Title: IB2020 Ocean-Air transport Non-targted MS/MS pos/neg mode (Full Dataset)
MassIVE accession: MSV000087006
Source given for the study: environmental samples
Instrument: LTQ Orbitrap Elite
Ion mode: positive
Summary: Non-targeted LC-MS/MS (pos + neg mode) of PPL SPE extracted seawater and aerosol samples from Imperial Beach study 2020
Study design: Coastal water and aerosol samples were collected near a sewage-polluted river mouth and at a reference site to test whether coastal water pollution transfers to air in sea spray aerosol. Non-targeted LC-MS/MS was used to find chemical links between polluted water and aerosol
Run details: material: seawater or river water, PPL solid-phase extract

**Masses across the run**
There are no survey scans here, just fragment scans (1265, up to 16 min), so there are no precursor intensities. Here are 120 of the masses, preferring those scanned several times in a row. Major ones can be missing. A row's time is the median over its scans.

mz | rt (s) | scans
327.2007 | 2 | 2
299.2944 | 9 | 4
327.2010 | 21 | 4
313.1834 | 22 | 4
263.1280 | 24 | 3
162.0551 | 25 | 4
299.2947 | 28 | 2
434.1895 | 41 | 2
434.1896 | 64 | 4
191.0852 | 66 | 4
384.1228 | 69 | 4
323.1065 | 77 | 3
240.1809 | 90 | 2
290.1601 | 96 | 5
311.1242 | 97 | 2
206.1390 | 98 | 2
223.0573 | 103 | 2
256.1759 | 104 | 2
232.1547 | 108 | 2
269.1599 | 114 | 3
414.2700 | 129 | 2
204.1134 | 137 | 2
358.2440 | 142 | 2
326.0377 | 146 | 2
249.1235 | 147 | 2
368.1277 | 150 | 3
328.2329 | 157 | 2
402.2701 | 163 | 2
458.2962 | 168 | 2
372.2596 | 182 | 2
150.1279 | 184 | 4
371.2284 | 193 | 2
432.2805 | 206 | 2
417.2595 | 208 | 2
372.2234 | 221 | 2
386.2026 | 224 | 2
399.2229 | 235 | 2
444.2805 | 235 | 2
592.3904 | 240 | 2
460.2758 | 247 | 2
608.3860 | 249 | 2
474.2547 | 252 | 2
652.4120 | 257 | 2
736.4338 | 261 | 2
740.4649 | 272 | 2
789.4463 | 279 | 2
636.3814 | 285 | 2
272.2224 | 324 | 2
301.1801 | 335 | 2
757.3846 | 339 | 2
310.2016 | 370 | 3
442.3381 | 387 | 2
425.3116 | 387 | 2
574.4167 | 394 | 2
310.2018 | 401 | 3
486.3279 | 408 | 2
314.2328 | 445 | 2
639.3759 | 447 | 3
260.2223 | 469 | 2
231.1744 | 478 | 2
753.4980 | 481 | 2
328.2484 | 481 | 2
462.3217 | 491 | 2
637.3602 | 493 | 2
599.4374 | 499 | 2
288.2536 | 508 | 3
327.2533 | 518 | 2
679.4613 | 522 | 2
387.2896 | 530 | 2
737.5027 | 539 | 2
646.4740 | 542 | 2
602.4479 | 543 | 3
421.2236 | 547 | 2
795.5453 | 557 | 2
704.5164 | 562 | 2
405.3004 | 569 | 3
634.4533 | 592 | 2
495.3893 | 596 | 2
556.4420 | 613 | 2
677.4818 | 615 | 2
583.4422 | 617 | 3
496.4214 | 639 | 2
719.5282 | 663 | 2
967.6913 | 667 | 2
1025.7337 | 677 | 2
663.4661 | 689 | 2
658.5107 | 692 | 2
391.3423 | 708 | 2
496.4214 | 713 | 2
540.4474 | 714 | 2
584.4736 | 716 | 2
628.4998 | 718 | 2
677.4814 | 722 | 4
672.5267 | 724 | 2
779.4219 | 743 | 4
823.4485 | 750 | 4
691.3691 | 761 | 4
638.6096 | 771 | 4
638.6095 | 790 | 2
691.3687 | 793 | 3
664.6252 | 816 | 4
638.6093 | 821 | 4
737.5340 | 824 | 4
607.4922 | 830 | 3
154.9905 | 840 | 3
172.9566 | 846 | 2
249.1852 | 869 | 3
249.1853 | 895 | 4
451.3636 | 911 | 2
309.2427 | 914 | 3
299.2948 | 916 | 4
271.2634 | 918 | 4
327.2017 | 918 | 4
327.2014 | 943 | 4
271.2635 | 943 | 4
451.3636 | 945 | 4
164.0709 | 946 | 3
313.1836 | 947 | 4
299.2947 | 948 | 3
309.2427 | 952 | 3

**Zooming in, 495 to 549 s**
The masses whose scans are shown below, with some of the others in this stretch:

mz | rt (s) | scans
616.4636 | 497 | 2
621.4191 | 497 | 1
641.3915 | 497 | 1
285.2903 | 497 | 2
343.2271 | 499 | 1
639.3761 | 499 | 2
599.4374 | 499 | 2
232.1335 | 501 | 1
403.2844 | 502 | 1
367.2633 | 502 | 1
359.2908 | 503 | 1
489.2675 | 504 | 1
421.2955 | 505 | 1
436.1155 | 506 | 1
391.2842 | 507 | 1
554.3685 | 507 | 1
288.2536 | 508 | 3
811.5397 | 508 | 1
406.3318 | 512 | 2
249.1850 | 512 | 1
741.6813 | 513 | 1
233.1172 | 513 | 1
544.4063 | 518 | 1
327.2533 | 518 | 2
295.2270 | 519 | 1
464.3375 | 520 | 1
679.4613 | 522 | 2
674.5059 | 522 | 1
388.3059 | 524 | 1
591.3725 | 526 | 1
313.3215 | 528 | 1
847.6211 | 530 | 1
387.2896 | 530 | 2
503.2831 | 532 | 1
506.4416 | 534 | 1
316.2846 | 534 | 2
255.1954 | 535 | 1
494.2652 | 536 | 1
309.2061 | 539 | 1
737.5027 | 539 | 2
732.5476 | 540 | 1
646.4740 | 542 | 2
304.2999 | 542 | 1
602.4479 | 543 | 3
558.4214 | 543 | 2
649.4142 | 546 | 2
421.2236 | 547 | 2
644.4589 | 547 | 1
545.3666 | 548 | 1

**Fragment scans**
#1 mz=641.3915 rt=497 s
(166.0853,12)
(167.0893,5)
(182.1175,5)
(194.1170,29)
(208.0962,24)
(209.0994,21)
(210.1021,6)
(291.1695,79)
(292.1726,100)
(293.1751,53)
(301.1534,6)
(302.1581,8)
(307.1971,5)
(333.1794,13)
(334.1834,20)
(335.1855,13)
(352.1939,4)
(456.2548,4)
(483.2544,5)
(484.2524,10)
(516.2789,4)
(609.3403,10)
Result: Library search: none. Ranked ion formulas (unconfirmed): C35H53N4O7+ 0.08.

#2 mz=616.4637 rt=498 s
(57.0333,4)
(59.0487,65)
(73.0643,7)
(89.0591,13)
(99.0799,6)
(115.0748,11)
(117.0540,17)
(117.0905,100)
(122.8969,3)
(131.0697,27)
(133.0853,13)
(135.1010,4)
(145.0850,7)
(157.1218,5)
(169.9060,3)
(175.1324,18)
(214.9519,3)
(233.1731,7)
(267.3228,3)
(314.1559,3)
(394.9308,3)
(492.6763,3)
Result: [M+NH4]+ of C30H62O11, probably PPG (10), CC(O)COC(C)COC(C)COC(C)COC(C)COC(C)COC(C)COC(C)COC(C)COC(C)CO.
Candidates for C30H62O11 [M+NH4]+, with the chance of each:
  77% PPG (10), CC(O)COC(C)COC(C)COC(C)COC(C)COC(C)COC(C)COC(C)COC(C)COC(C)CO
  6% CC(O)COC(C)COC(C)COC(C)COC(C)COCC(C)OCC(C)OCC(C)OCC(C)OCC(C)O
  17% something else

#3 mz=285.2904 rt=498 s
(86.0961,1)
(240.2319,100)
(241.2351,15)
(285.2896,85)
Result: Likely formula C17H36N2O ([M+H]+, ion C17H37N2O+).
Candidates for C17H36N2O [M+H]+, with the chance of each:
  40% N-[3-(Dimethylamino)propyl]dodecanamide, CCCCCCCCCCCC(=O)NCCCN(C)C
  7% N-[2-(dimethylamino)ethyl]tridecanamide, CCCCCCCCCCCCC(=O)NCCN(C)C
  5% N-[3-(ethylamino)propyl]dodecanamide, CCCCCCCCCCCC(=O)NCCCNCC
  48% something else

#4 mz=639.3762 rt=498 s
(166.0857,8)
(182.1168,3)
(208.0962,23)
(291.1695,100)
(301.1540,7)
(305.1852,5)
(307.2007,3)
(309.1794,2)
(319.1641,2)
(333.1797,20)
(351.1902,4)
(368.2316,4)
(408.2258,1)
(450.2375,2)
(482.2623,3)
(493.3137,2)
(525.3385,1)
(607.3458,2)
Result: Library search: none. Ranked ion formulas (unconfirmed): C35H51N4O7+ 0.18. Small ions: 166.0857 C9H12NO2+.

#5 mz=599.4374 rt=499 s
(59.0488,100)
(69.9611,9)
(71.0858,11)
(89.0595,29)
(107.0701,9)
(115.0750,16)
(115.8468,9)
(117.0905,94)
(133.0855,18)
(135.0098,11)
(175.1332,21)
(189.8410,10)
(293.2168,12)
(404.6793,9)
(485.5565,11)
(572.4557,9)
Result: [M+H]+ of C30H62O11; best candidate, uncertain: PPG (10), CC(O)COC(C)COC(C)COC(C)COC(C)COC(C)COC(C)COC(C)COC(C)COC(C)CO. Class: Organooxygen compounds.
Candidates for C30H62O11 [M+H]+, with the chance of each:
  68% PPG (10), CC(O)COC(C)COC(C)COC(C)COC(C)COC(C)COC(C)COC(C)COC(C)COC(C)CO
  24% CC(O)COC(C)COC(C)COC(C)COC(C)COCC(C)OCC(C)OCC(C)OCC(C)OCC(C)O
  8% something else

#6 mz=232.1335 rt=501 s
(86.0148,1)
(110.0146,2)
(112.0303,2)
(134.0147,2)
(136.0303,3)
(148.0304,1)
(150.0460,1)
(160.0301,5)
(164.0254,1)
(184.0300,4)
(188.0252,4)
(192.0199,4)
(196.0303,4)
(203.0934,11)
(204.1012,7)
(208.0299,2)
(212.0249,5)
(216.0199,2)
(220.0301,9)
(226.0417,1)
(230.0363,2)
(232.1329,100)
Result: Tentatively 7-Diethylamino-4-methylcoumarin, CCN(CC)c1ccc2c(C)cc(=O)oc2c1 or a related isomer (C14H17NO2, [M+H]+).

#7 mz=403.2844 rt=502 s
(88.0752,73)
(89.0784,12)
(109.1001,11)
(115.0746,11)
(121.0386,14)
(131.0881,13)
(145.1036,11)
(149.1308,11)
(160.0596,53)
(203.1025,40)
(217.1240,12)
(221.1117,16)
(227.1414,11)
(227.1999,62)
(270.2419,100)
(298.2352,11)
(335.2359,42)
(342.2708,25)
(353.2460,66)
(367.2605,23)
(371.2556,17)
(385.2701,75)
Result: Composition C25H39O4+; not identified further. A better scan would help confirm this.

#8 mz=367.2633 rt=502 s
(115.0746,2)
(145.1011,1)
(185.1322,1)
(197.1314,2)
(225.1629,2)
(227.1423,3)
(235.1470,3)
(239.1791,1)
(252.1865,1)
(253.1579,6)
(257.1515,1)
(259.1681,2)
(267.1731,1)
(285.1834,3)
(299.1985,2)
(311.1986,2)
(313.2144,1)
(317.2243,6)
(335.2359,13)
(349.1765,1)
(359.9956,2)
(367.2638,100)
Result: Likely formula C25H38O4 ([M+H-2H2O]+, ion C25H35O2+). Class: Steroids and steroid derivatives.

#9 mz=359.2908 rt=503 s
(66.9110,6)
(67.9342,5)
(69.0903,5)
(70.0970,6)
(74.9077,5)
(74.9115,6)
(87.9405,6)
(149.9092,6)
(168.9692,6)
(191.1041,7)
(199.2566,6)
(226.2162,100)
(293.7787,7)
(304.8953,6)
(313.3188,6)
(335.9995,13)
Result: Likely formula C19H38N2O4 ([M+H]+, ion C19H39N2O4+). A better scan would help confirm this.
Candidates for C19H38N2O4 [M+H]+, with the chance of each:
  17% CCCCCCCCCCCC(=O)NCCN(CCO)CCC(=O)O
  6% CCCCCCCCCCCC(=O)NCCN(CCO)C(C)C(=O)O
  77% something else

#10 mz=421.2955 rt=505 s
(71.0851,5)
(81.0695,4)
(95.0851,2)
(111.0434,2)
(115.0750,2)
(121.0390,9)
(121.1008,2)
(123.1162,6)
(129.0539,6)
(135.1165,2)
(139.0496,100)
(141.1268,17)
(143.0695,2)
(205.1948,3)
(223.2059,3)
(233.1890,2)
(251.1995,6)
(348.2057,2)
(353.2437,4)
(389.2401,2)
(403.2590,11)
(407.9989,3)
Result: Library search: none. No confident formula. Small ions: 141.1268 C9H17O+, 139.0496 C6H7N2O2+, 129.0539 C6H9O3+, 123.1162 C9H15+.

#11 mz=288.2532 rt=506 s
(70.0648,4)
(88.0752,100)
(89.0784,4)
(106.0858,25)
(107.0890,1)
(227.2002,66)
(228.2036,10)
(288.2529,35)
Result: Tentatively Lauryl diethanolamide, CCCCCCCCCCCC(=O)N(CCO)CCO or a related isomer (C16H33NO3, [M+H]+). Class: Fatty Acyls.

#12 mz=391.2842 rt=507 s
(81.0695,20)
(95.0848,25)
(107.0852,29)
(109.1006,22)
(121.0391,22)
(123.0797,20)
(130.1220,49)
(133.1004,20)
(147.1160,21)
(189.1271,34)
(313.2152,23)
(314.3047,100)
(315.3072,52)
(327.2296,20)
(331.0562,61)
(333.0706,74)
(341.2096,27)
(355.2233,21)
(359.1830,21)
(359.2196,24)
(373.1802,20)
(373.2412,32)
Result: Assigned ions: 313.2152 C21H29O2+, 189.1271 C13H17O+, 107.0852 C8H11+, 95.0848 C7H11+. Best ion formula, uncertain: C24H39O4+.

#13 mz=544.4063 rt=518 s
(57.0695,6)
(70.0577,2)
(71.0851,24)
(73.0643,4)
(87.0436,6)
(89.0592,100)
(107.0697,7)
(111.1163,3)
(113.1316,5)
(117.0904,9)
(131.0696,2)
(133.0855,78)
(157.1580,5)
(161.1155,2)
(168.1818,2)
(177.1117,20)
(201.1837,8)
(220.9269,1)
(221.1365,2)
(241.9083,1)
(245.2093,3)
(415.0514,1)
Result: [M+NH4]+ of C26H54O10; best candidate, uncertain: CCCCCCCCOCCOCCOCCOCCOCCOCCOCCOCCOCCO.
Candidates for C26H54O10 [M+NH4]+, with the chance of each:
  57% CCCCCCCCOCCOCCOCCOCCOCCOCCOCCOCCOCCO
  7% CCCCC(CC)COCCOCCOCCOCCOCCOCCOCCOCCOCCO
  36% something else

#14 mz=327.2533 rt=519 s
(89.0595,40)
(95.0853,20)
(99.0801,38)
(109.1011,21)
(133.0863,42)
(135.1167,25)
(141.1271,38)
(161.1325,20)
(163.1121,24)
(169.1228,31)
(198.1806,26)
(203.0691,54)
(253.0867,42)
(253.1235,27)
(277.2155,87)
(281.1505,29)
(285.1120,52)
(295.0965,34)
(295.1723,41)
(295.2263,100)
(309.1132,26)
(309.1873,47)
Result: Assigned ions: 295.2263 C18H31O3+, 277.2155 C18H29O2+, 141.1271 C9H17O+, 99.0801 C6H11O+. Likely formula C19H34O4 ([M+H]+, ion C19H35O4+).

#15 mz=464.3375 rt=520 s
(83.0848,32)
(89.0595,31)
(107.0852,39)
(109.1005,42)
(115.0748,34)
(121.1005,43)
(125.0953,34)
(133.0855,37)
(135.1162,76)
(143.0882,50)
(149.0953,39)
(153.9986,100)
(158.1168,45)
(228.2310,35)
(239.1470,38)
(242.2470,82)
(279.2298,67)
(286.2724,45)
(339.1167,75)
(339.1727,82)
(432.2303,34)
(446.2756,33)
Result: Best ion formula, uncertain: C27H46NO5+.

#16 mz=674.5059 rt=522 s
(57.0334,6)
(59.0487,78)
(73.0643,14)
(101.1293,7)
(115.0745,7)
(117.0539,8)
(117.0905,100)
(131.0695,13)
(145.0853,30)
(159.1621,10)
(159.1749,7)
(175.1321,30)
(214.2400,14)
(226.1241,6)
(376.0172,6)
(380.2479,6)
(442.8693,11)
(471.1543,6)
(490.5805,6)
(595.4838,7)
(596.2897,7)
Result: [M+NH4]+ of C33H68O12, probably PPG (11), CC(O)COC(C)COC(C)COC(C)COC(C)COC(C)COC(C)COC(C)COC(C)COC(C)COC(C)CO. Class: Organooxygen compounds.
Candidates for C33H68O12 [M+NH4]+, with the chance of each:
  79% PPG (11), CC(O)COC(C)COC(C)COC(C)COC(C)COC(C)COC(C)COC(C)COC(C)COC(C)COC(C)CO
  21% something else

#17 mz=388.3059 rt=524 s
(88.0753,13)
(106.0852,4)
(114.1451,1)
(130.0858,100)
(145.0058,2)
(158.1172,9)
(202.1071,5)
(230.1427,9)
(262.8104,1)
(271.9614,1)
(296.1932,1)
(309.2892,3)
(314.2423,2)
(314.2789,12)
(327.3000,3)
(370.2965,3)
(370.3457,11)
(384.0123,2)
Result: Best ion formula, uncertain: C21H42NO5+.

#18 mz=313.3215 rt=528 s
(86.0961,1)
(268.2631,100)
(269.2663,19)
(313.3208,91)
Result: Likely N-[3-(dimethylamino)propyl]tetradecanamide, CCCCCCCCCCCCCC(=O)NCCCN(C)C or a close isomer (C19H40N2O, [M+H]+). Class: Fatty Acyls.

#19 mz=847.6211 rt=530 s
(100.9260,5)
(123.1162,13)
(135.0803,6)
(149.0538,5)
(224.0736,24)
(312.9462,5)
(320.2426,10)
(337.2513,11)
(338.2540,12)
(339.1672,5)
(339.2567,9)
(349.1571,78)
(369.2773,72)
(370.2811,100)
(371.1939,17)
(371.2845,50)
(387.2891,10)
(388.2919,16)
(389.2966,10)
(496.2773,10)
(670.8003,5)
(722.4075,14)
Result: Composition C50H85O10+; not identified further. What was isolated is the M+2 isotope of that ion.

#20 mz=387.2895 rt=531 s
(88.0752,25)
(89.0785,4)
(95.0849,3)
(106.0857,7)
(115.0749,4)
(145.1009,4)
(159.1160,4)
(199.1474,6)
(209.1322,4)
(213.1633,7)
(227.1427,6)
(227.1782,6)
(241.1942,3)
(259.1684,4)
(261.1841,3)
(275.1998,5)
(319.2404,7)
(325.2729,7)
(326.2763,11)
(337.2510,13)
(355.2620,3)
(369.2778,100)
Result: Assigned ions: 369.2778 C25H37O2+, 337.2510 C24H33O+. Likely Cholic Acid, Methyl Ester, COC(=O)CCC(C)C1CCC2C3C(O)CC4CC(O)CCC4(C)C3CC(O)C12C or a close isomer (C25H42O5, [M+H-2H2O]+). Class: Steroids and steroid derivatives.
Candidates for C25H42O5 [M+H-2H2O]+, with the chance of each:
  26% Cholic Acid, Methyl Ester, COC(=O)CCC(C)C1CCC2C3C(O)CC4CC(O)CCC4(C)C3CC(O)C12C
  74% something else

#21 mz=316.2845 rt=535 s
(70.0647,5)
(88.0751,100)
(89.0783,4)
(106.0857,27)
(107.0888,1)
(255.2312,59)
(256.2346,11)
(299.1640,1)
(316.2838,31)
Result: Fragments: 255.2312 C16H31O2+, 106.0857 C4H12NO2+, 88.0751 C4H10NO+, 70.0647 C4H8N+. Likely N,N-bis(2-hydroxyethyl)tetradecanamide, CCCCCCCCCCCCCC(=O)N(CCO)CCO or a close isomer (C18H37NO3, [M+H]+).

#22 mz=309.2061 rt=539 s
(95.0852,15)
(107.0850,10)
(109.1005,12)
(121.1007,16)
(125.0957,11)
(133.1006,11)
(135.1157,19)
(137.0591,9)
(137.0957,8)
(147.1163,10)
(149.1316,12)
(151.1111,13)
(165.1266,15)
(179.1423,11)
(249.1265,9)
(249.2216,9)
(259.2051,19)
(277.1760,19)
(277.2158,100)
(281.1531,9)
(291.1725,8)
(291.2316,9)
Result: Composition C18H29O4+; not identified further.

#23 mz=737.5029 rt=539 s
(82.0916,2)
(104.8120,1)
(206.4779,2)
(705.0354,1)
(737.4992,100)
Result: Best ion formula, uncertain: C36H74NaO13+. Another ion of the same compound would help confirm this.

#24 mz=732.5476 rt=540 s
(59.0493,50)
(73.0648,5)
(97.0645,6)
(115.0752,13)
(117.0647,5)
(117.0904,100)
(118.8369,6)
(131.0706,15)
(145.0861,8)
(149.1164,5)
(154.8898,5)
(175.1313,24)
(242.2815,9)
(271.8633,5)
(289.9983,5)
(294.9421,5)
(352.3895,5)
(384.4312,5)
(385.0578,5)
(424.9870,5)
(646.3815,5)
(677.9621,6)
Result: Assigned product ions: 117.0904 C6H13O2+, 59.0493 C3H7O+. Tentatively PPG (12), CC(O)COC(C)COC(C)COC(C)COC(C)COC(C)COC(C)COC(C)COC(C)COC(C)COC(C)COC(C)CO or a related isomer (C36H74O13, [M+NH4]+).
Candidates for C36H74O13 [M+NH4]+, with the chance of each:
  43% PPG (12), CC(O)COC(C)COC(C)COC(C)COC(C)COC(C)COC(C)COC(C)COC(C)COC(C)COC(C)COC(C)CO
  57% something else

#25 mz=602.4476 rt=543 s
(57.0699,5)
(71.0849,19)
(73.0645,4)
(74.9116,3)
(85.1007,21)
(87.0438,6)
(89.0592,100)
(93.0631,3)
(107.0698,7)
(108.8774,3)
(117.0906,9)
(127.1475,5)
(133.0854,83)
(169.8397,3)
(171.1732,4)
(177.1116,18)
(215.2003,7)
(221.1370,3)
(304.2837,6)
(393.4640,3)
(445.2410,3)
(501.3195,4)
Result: [M+NH4]+ of C29H60O11; best candidate, uncertain: CCCCCCCCCOCCOCCOCCOCCOCCOCCOCCOCCOCCOCCO. Class: Organooxygen compounds.
Candidates for C29H60O11 [M+NH4]+, with the chance of each:
  59% CCCCCCCCCOCCOCCOCCOCCOCCOCCOCCOCCOCCOCCO
  41% something else

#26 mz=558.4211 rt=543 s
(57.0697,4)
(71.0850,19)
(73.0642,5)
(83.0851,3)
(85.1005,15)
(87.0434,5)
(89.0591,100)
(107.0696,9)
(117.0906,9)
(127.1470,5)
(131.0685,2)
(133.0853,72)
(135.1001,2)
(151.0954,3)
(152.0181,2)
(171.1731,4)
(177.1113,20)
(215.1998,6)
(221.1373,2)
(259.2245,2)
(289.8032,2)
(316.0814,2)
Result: Assigned ions: 177.1113 C8H17O4+, 133.0853 C6H13O3+, 89.0591 C4H9O2+. [M+NH4]+ of C27H56O10; best candidate, uncertain: CCCCCCCCCOCCOCCOCCOCCOCCOCCOCCOCCOCCO. Class: Organooxygen compounds.
Candidates for C27H56O10 [M+NH4]+, with the chance of each:
  53% CCCCCCCCCOCCOCCOCCOCCOCCOCCOCCOCCOCCO
  47% something else

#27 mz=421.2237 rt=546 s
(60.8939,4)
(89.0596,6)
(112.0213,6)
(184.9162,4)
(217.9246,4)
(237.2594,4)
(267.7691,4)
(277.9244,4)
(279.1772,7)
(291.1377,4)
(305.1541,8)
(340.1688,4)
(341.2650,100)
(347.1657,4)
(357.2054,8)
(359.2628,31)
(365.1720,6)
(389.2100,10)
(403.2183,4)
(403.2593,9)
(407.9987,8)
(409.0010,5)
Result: Likely formula C18H38O7S ([M+Na]+, ion C18H38NaO7S+). Class: Organic sulfuric acids and derivatives. A better scan would help confirm this.
Candidates for C18H38O7S [M+Na]+, with the chance of each:
  43% 2-[2-(2-dodecoxyethoxy)ethoxy]ethyl hydrogen sulfate, CCCCCCCCCCCCOCCOCCOCCOS(=O)(=O)O
  57% something else

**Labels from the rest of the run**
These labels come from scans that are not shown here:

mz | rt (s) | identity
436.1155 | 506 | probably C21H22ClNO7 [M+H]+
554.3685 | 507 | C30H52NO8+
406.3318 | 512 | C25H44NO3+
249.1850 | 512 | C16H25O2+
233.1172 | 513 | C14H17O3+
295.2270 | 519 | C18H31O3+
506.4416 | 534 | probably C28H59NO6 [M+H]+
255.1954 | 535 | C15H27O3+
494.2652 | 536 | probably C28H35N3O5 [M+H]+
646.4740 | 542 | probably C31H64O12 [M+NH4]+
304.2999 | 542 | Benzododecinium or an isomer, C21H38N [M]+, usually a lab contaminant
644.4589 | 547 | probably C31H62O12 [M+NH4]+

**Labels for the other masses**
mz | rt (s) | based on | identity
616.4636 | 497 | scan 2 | likely PPG (10), C30H62O11 [M+NH4]+, usually a lab contaminant
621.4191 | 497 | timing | probably [M+Na]+ of the molecule that gives 616.4636 (likely PPG (10)), usually a lab contaminant
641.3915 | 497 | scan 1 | unknown
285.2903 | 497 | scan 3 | probably C17H36N2O [M+H]+
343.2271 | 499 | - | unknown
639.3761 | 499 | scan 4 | unknown
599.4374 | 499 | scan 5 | tentatively PPG (10), C30H62O11 [M+H]+, usually a lab contaminant
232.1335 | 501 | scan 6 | tentatively 7-Diethylamino-4-methylcoumarin or an isomer, C14H17NO2 [M+H]+, usually a lab contaminant
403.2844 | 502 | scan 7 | probably C25H39O4+
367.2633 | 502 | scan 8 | probably C25H38O4 [M+H-2H2O]+
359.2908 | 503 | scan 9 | probably C19H38N2O4 [M+H]+
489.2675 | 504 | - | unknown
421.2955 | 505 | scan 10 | unknown
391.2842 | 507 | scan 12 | tentatively C24H39O4+
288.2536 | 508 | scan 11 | tentatively Lauryl diethanolamide or an isomer, C16H33NO3 [M+H]+, usually a lab contaminant
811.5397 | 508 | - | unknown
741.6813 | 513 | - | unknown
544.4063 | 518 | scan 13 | tentatively CCCCCCCCOCCOCCOCCOCCOCCOCCOCCOCCOCCO, C26H54O10 [M+NH4]+, usually a lab contaminant
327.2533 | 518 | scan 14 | probably C19H34O4 [M+H]+
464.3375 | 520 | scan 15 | tentatively C27H46NO5+
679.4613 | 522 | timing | probably [M+Na]+ of the molecule that gives 674.5059 (likely PPG (11)), usually a lab contaminant
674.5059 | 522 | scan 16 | likely PPG (11), C33H68O12 [M+NH4]+, usually a lab contaminant
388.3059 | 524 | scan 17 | tentatively C21H42NO5+
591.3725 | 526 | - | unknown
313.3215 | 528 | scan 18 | likely N-[3-(dimethylamino)propyl]tetradecanamide or an isomer, C19H40N2O [M+H]+, usually a lab contaminant
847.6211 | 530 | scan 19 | perhaps an isotope peak of C50H85O10+
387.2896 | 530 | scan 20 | likely Cholic Acid, Methyl Ester or an isomer, C25H42O5 [M+H-2H2O]+
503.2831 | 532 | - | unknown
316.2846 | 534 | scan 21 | likely N,N-bis(2-hydroxyethyl)tetradecanamide or an isomer, C18H37NO3 [M+H]+, usually a lab contaminant
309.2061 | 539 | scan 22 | C18H29O4+
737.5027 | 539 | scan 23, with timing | probably [M+Na]+ of the molecule that gives 732.5476 (tentatively PPG (12) or an isomer), usually a lab contaminant
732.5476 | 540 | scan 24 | tentatively PPG (12) or an isomer, C36H74O13 [M+NH4]+, usually a lab contaminant
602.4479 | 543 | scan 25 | tentatively CCCCCCCCCOCCOCCOCCOCCOCCOCCOCCOCCOCCOCCO, C29H60O11 [M+NH4]+, usually a lab contaminant
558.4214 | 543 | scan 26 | tentatively CCCCCCCCCOCCOCCOCCOCCOCCOCCOCCOCCOCCO, C27H56O10 [M+NH4]+, usually a lab contaminant
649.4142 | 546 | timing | probably [M+Na]+ of the molecule that gives 644.4589 (C31H62O12)
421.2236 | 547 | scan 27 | probably C18H38O7S [M+Na]+
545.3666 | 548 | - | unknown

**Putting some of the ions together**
- At 497 s, 2 masses probably come from one molecule, likely PPG (10) (C30H62O11), usually a lab contaminant: 616.4636 [M+NH4]+ and 621.4191 [M+Na]+.
- At 522 s, 2 masses probably come from one molecule, likely PPG (11) (C33H68O12), usually a lab contaminant: 674.5059 [M+NH4]+ and 679.4613 [M+Na]+.
- At 540 s, 2 masses probably come from one molecule, tentatively PPG (12) or an isomer (C36H74O13), usually a lab contaminant: 732.5476 [M+NH4]+ and 737.5027 [M+Na]+.
- At 547 s, 2 masses probably come from one molecule, C31H62O12: 644.4589 [M+NH4]+ and 649.4142 [M+Na]+.